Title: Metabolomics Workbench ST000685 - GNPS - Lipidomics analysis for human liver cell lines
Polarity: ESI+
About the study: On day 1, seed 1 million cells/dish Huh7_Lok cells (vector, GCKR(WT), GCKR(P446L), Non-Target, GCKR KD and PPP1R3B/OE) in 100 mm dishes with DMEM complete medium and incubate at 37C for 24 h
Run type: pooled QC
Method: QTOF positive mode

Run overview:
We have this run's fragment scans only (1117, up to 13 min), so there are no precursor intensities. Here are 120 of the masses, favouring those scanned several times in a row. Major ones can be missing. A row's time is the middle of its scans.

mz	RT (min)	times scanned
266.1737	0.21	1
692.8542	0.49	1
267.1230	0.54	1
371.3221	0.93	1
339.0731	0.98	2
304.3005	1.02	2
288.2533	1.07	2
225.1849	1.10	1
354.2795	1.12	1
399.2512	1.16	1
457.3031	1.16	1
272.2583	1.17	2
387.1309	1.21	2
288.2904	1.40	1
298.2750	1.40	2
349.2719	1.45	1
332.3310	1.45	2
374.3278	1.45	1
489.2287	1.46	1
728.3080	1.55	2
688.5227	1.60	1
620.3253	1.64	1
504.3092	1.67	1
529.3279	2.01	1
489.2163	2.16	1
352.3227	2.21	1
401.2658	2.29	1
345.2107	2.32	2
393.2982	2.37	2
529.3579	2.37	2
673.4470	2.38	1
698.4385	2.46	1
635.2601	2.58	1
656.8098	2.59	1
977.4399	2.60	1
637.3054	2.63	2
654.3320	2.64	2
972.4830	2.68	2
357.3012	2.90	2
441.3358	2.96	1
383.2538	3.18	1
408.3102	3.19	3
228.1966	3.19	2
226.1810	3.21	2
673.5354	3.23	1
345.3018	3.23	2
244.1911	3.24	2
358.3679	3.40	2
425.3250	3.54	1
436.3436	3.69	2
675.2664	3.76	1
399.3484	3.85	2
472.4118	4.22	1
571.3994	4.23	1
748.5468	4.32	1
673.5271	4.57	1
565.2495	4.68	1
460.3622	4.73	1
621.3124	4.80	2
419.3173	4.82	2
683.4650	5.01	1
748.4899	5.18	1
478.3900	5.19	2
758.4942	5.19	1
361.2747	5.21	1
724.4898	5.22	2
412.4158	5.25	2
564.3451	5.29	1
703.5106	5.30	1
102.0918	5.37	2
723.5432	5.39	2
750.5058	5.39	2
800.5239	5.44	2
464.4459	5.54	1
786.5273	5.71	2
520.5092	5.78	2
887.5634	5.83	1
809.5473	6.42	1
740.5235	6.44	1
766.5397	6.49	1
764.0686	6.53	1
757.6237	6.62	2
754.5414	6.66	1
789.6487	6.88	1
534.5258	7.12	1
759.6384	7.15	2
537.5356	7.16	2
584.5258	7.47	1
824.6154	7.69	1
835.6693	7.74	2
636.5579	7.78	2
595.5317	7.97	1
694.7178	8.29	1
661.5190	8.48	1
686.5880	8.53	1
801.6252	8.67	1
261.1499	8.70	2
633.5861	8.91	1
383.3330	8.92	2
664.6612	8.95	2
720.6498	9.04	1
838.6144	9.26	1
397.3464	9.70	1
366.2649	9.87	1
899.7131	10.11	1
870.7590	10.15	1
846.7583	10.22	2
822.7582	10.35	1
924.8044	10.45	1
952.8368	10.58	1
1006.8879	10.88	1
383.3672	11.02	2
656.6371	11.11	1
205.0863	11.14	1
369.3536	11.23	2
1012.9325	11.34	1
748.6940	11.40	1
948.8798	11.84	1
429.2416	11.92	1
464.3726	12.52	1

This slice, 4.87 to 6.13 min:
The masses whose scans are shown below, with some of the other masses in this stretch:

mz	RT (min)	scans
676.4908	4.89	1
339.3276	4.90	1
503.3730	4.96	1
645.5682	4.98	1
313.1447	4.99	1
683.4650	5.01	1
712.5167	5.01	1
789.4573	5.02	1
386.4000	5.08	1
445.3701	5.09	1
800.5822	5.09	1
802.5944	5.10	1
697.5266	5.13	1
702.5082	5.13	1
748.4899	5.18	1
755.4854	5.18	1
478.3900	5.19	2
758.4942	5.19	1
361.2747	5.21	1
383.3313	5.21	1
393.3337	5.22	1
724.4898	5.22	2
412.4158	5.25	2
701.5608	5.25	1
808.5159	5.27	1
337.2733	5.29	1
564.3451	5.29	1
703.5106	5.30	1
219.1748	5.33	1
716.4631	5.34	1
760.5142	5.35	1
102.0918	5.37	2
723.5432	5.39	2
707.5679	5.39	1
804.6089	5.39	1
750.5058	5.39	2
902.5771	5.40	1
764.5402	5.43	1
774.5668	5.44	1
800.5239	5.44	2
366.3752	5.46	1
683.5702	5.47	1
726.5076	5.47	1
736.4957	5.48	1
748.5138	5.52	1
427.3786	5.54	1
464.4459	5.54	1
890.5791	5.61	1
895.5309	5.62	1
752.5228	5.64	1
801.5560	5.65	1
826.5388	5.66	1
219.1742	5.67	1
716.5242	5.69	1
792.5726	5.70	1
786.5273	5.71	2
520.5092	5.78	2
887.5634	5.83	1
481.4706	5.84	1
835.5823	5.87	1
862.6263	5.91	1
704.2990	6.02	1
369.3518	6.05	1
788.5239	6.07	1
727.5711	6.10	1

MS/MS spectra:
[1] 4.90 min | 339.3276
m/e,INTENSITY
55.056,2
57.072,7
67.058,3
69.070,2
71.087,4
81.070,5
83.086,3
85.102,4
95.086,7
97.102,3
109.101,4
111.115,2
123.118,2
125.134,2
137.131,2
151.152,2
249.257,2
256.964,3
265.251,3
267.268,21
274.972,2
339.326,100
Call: Ion formula C22H43O2+; adduct and structure open.
Assigned peaks:
339.326 C22H43O2+ (precursor)
267.268 C18H35O+
265.251 C18H33O+
249.257 C18H33+
137.131 C10H17+
123.118 C9H15+
109.101 C8H13+
95.086 C7H11+
85.102 C6H13+
83.086 C6H11+
81.070 C6H9+
69.070 C5H9+

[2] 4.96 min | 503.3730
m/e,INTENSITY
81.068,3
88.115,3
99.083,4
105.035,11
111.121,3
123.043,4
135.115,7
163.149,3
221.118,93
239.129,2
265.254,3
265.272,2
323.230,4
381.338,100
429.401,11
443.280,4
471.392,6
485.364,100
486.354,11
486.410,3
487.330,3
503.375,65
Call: Tentative composition C31H51O5+.
Assigned peaks:
503.375 C31H51O5+ (precursor)
485.364 C31H49O4+
381.338 C24H45O3+
221.118 C13H17O3+
123.043 C7H7O2+

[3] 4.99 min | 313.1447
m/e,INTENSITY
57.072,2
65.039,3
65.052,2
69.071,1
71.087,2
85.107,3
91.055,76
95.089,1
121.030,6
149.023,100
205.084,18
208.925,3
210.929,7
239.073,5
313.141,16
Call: Likely Benzyl butyl phthalate, CCCCOC(=O)c1ccccc1C(=O)OCc1ccccc1 or a close isomer (C19H20O4, [M+H]+). A better scan would help confirm this.
Assigned peaks:
313.141 C19H21O4+ (precursor)
149.023 C8H5O3+

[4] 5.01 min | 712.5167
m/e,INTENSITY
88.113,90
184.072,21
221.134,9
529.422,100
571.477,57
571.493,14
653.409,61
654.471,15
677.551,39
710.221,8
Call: Precursor loses C2H8NO4P to 571.493. Fragments with one fitting formula: 88.113 C5H14N+. No formula scored well. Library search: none.

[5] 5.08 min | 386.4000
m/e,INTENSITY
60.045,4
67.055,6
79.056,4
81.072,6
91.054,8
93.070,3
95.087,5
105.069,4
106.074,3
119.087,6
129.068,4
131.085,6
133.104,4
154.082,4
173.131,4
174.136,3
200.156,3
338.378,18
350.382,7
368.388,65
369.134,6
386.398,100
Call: Likely formula C24H51NO2 ([M+H]+, ion C24H52NO2+).
Assigned peaks:
386.398 C24H52NO2+ (precursor)
368.388 C24H50NO+
338.378 C23H48N+
93.070 C7H9+
67.055 C5H7+
60.045 C2H6NO+

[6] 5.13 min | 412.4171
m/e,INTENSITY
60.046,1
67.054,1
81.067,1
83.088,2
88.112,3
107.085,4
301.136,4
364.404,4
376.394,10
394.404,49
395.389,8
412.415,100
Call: Likely formula C26H53NO2 ([M+H]+, ion C26H54NO2+).
Assigned peaks:
412.415 C26H54NO2+ (precursor)
395.389 C26H51O2+
394.404 C26H52NO+
376.394 C26H50N+
107.085 C8H11+
88.112 C5H14N+
Candidates for C26H53NO2 [M+H]+, with the chance of each:
0.08 C8 Ceramine (d18:1/8:0), CCCCCCCCCCCCCC=CC(O)C(CO)NCCCCCCCC
0.03 2-(2-hydroxyethylamino)tetracos-3-en-1-ol, CCCCCCCCCCCCCCCCCCCCC=CC(CO)NCCO
0.89 something else

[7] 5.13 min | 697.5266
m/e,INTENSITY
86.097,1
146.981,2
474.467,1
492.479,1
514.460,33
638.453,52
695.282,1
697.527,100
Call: Lipid SM 32:1;O2 (C37H75N2O6P, [M+Na]+); chains and positions are not fixed.
Assigned peaks:
697.527 C37H75N2NaO6P+ (precursor)
638.453 C34H66NNaO6P+

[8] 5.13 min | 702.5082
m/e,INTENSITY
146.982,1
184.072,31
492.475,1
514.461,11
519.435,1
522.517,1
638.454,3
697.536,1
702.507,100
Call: phosphatidylcholine; PC 30:2; C38H72NO8P; [M+H]+. Only the total of carbons and double bonds is known.
Assigned peaks:
702.507 C38H73NO8P+ (precursor)
638.454 C36H65NO6P+
514.461 C34H60NO2+
184.072 C5H15NO4P+

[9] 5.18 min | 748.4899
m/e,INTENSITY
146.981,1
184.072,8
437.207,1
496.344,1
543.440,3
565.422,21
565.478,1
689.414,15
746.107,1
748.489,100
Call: Likely formula C40H72NO8P ([M+Na]+, ion C40H72NNaO8P+).
Assigned peaks:
748.489 C40H72NNaO8P+ (precursor)
689.414 C37H63NaO8P+
146.981 C2H5NaO4P+

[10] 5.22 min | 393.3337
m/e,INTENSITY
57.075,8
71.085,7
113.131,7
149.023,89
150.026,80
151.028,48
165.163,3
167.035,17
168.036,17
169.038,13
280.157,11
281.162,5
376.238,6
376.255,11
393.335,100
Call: Fragments with one fitting formula: 113.131 C8H17+, 71.085 C5H11+. No formula scored well. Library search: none.

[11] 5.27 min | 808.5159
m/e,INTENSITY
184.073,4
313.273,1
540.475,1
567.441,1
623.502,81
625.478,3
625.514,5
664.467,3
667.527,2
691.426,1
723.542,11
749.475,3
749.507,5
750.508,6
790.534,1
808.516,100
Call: Fragments are those of a phosphatidylserine. Mass fits PS 38:6, C44H74NO10P, as [M+H]+. Only the total of carbons and double bonds is known.
Assigned peaks:
808.516 C44H75NO10P+ (precursor)
750.508 C42H73NO8P+

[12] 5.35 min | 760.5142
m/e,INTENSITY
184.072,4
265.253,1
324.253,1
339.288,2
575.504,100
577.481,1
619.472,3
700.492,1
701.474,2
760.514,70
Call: PS 34:2, C40H74NO10P, [M+H]+; phosphatidylserine by its class-specific fragments. Sum composition; the individual chains are not resolved.
Assigned peaks:
760.514 C40H75NO10P+ (precursor)
575.504 C37H67O4+

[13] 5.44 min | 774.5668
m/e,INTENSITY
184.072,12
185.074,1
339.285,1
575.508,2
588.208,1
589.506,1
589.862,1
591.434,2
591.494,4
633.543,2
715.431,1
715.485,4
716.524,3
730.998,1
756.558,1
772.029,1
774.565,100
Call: Tentative composition C42H81NO9P+.
Assigned peaks:
774.565 C42H81NO9P+ (precursor)
756.558 C42H79NO8P+
716.524 C39H75NO8P+
715.485 C39H72O9P+
633.543 C40H73O5+
591.494 C37H67O5+
184.072 C5H15NO4P+

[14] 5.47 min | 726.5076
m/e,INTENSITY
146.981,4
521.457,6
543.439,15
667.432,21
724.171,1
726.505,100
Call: Lipid PC 30:1 (C38H74NO8P, [M+Na]+); chains and positions are not fixed.
Assigned peaks:
726.505 C38H74NNaO8P+ (precursor)
667.432 C35H65NaO8P+
146.981 C2H5NaO4P+

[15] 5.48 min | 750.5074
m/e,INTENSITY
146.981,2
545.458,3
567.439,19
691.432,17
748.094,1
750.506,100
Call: Likely formula C40H74NO8P ([M+Na]+, ion C40H74NNaO8P+). Class: Glycerophospholipids.
Assigned peaks:
750.506 C40H74NNaO8P+ (precursor)
691.432 C37H65NaO8P+
545.458 C35H61O4+
146.981 C2H5NaO4P+

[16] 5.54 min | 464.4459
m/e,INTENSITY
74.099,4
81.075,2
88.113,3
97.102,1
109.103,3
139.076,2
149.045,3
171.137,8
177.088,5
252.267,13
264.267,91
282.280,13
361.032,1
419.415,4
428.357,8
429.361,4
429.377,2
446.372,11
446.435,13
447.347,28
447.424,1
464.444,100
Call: ceramide; Cer 18:1;O2/12:0; C30H59NO3; [M+H-H2O]+.
Assigned peaks:
464.444 C30H58NO2+ (precursor)
446.435 C30H56NO+
282.280 C18H36NO+
264.267 C18H34N+
252.267 C17H34N+
171.137 C10H19O2+

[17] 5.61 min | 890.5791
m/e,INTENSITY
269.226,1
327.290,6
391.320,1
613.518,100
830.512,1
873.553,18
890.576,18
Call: PI 37:4, C46H81O13P, [M+NH4]+; phosphatidylinositol by its class-specific fragments.
Assigned peaks:
890.576 C46H85NO13P+ (precursor)
873.553 C46H82O13P+
613.518 C40H69O4+
327.290 C20H39O3+

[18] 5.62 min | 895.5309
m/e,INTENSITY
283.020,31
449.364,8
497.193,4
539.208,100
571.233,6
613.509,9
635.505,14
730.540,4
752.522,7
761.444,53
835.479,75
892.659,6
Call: Elutes with scan 17, and together they fit one molecule, C46H81O13P, as [M+NH4]+ there and [M+Na]+ here. That would make the ion C46H81NaO13P+.

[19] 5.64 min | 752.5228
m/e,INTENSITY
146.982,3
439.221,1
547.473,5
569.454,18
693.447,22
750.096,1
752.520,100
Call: Likely formula C40H76NO8P ([M+Na]+, ion C40H76NNaO8P+).
Assigned peaks:
752.520 C40H76NNaO8P+ (precursor)
693.447 C37H67NaO8P+
146.982 C2H5NaO4P+

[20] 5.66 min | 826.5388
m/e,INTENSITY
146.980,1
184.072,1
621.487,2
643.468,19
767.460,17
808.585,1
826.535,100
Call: Likely formula C46H78NO8P ([M+Na]+, ion C46H78NNaO8P+).
Assigned peaks:
826.535 C46H78NNaO8P+ (precursor)
767.460 C43H69NaO8P+

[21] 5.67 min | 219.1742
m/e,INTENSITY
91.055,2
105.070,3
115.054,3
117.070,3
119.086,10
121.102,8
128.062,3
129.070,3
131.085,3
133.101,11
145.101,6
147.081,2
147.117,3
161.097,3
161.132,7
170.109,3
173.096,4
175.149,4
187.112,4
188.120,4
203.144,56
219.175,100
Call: Ion formula C15H23O+; adduct and structure open.
Assigned peaks:
219.175 C15H23O+ (precursor)
203.144 C14H19O+
175.149 C13H19+
161.132 C12H17+
161.097 C11H13O+
147.117 C11H15+
145.101 C11H13+
133.101 C10H13+
131.085 C10H11+
121.102 C9H13+
119.086 C9H11+
117.070 C9H9+
115.054 C9H7+
105.070 C8H9+

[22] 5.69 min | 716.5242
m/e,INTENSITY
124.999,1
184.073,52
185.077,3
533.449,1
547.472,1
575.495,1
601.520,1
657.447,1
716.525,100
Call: Tentative composition C39H75NO8P+. A better scan would help confirm this.
Assigned peaks:
716.525 C39H75NO8P+ (precursor)
184.073 C5H15NO4P+

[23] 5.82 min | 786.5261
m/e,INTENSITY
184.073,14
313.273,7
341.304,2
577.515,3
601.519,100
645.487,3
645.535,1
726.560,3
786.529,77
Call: Fragments are those of a phosphatidylserine. Mass fits PS 36:3, C42H76NO10P, as [M+H]+.
Assigned peaks:
786.529 C42H77NO10P+ (precursor)
601.519 C39H69O4+
313.273 C19H37O3+

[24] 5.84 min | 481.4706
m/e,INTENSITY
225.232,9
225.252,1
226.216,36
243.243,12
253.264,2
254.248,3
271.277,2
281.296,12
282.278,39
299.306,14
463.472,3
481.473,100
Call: Likely formula C30H60N2O2 ([M+H]+, ion C30H61N2O2+).
Assigned peaks:
481.473 C30H61N2O2+ (precursor)
299.306 C18H39N2O+
282.278 C18H36NO+
281.296 C18H37N2+
254.248 C16H32NO+
253.264 C16H33N2+
243.243 C14H31N2O+
226.216 C14H28NO+
225.232 C14H29N2+
Candidates for C30H60N2O2 [M+H]+, with the chance of each:
0.18 CCCCCCCCCCCCCCCC(=O)NCCNC(=O)CCCCCCCCCCC (in silico)
0.82 something else

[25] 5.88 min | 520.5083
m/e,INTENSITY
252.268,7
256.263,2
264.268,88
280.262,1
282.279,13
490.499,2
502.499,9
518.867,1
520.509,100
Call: Ion formula C34H66NO2+; adduct and structure open.
Assigned peaks:
520.509 C34H66NO2+ (precursor)
502.499 C34H64NO+
282.279 C18H36NO+
264.268 C18H34N+
252.268 C17H34N+

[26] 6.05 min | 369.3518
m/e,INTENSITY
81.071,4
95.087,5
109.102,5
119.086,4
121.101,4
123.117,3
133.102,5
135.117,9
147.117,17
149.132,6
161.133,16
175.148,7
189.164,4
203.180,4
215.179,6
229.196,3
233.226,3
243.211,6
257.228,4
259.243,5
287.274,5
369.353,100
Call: Ion formula C27H45+; adduct and structure open. Class: Steroids and steroid derivatives.
Assigned peaks:
369.353 C27H45+ (precursor)
287.274 C21H35+
259.243 C19H31+
243.211 C18H27+
233.226 C17H29+
229.196 C17H25+
215.179 C16H23+
203.180 C15H23+
189.164 C14H21+
175.148 C13H19+
161.133 C12H17+
149.132 C11H17+
147.117 C11H15+
135.117 C10H15+
133.102 C10H13+
123.117 C9H15+
121.101 C9H13+
119.086 C9H11+
109.102 C8H13+
95.087 C7H11+

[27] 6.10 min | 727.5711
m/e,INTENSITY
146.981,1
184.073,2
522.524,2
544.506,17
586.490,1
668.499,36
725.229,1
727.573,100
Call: Likely formula C39H81N2O6P ([M+Na]+, ion C39H81N2NaO6P+).
Assigned peaks:
727.573 C39H81N2NaO6P+ (precursor)
668.499 C36H72NNaO6P+
522.524 C34H68NO2+

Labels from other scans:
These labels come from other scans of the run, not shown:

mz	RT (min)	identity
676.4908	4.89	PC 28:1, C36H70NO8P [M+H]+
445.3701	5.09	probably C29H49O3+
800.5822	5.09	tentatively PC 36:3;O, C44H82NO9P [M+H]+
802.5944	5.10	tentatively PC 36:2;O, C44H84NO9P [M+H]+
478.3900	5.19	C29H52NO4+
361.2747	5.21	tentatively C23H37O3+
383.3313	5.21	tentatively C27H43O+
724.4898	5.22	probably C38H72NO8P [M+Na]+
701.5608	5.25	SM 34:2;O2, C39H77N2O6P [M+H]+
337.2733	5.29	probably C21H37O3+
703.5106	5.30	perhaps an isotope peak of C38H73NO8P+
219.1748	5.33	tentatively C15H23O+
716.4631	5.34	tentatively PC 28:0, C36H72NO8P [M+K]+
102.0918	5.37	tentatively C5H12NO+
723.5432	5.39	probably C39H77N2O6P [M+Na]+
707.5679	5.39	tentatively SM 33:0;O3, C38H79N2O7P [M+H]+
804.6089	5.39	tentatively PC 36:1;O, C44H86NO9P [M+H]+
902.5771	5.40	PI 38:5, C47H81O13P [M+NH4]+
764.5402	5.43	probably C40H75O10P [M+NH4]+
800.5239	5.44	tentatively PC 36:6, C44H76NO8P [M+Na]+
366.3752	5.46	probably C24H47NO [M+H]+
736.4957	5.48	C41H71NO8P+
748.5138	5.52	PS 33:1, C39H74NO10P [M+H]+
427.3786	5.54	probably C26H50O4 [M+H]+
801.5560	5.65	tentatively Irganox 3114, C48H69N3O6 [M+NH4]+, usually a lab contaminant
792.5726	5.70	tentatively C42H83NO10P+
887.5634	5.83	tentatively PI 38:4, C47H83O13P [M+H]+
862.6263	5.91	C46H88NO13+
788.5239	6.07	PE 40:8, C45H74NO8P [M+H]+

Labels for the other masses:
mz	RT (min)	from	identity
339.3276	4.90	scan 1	C22H43O2+
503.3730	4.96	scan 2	tentatively C31H51O5+
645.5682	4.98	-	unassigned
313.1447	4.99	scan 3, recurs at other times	likely Benzyl butyl phthalate or an isomer, C19H20O4 [M+H]+, usually a lab contaminant (perhaps background, or a peak's tail)
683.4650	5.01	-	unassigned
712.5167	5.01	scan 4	unassigned
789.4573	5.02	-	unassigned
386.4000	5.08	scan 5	probably C24H51NO2 [M+H]+
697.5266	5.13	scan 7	SM 32:1;O2, C37H75N2O6P [M+Na]+
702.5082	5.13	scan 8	PC 30:2, C38H72NO8P [M+H]+
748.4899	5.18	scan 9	probably C40H72NO8P [M+Na]+
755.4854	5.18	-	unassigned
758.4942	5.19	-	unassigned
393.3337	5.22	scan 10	unassigned
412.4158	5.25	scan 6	probably C26H53NO2 [M+H]+
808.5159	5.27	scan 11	PS 38:6, C44H74NO10P [M+H]+
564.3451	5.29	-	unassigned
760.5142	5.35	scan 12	PS 34:2, C40H74NO10P [M+H]+
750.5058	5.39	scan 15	probably C40H74NO8P [M+Na]+
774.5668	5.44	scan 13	tentatively C42H81NO9P+
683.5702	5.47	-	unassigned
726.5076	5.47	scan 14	PC 30:1, C38H74NO8P [M+Na]+
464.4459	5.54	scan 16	Cer 18:1;O2/12:0, C30H59NO3 [M+H-H2O]+
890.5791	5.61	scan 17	PI 37:4, C46H81O13P [M+NH4]+
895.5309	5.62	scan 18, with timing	probably [M+Na]+ of the molecule that gives 890.5791 (PI 37:4)
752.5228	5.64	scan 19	probably C40H76NO8P [M+Na]+
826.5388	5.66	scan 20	probably C46H78NO8P [M+Na]+
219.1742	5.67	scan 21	C15H23O+
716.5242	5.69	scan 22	tentatively C39H75NO8P+
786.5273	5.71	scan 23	PS 36:3, C42H76NO10P [M+H]+
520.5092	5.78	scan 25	C34H66NO2+
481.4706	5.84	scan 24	probably C30H60N2O2 [M+H]+
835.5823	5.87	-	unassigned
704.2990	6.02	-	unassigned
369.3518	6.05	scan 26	C27H45+
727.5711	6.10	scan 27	probably C39H81N2O6P [M+Na]+

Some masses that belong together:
- At 5.61 min, 2 masses probably come from one molecule, PI 37:4 (C46H81O13P): 890.5791 [M+NH4]+ and 895.5309 [M+Na]+.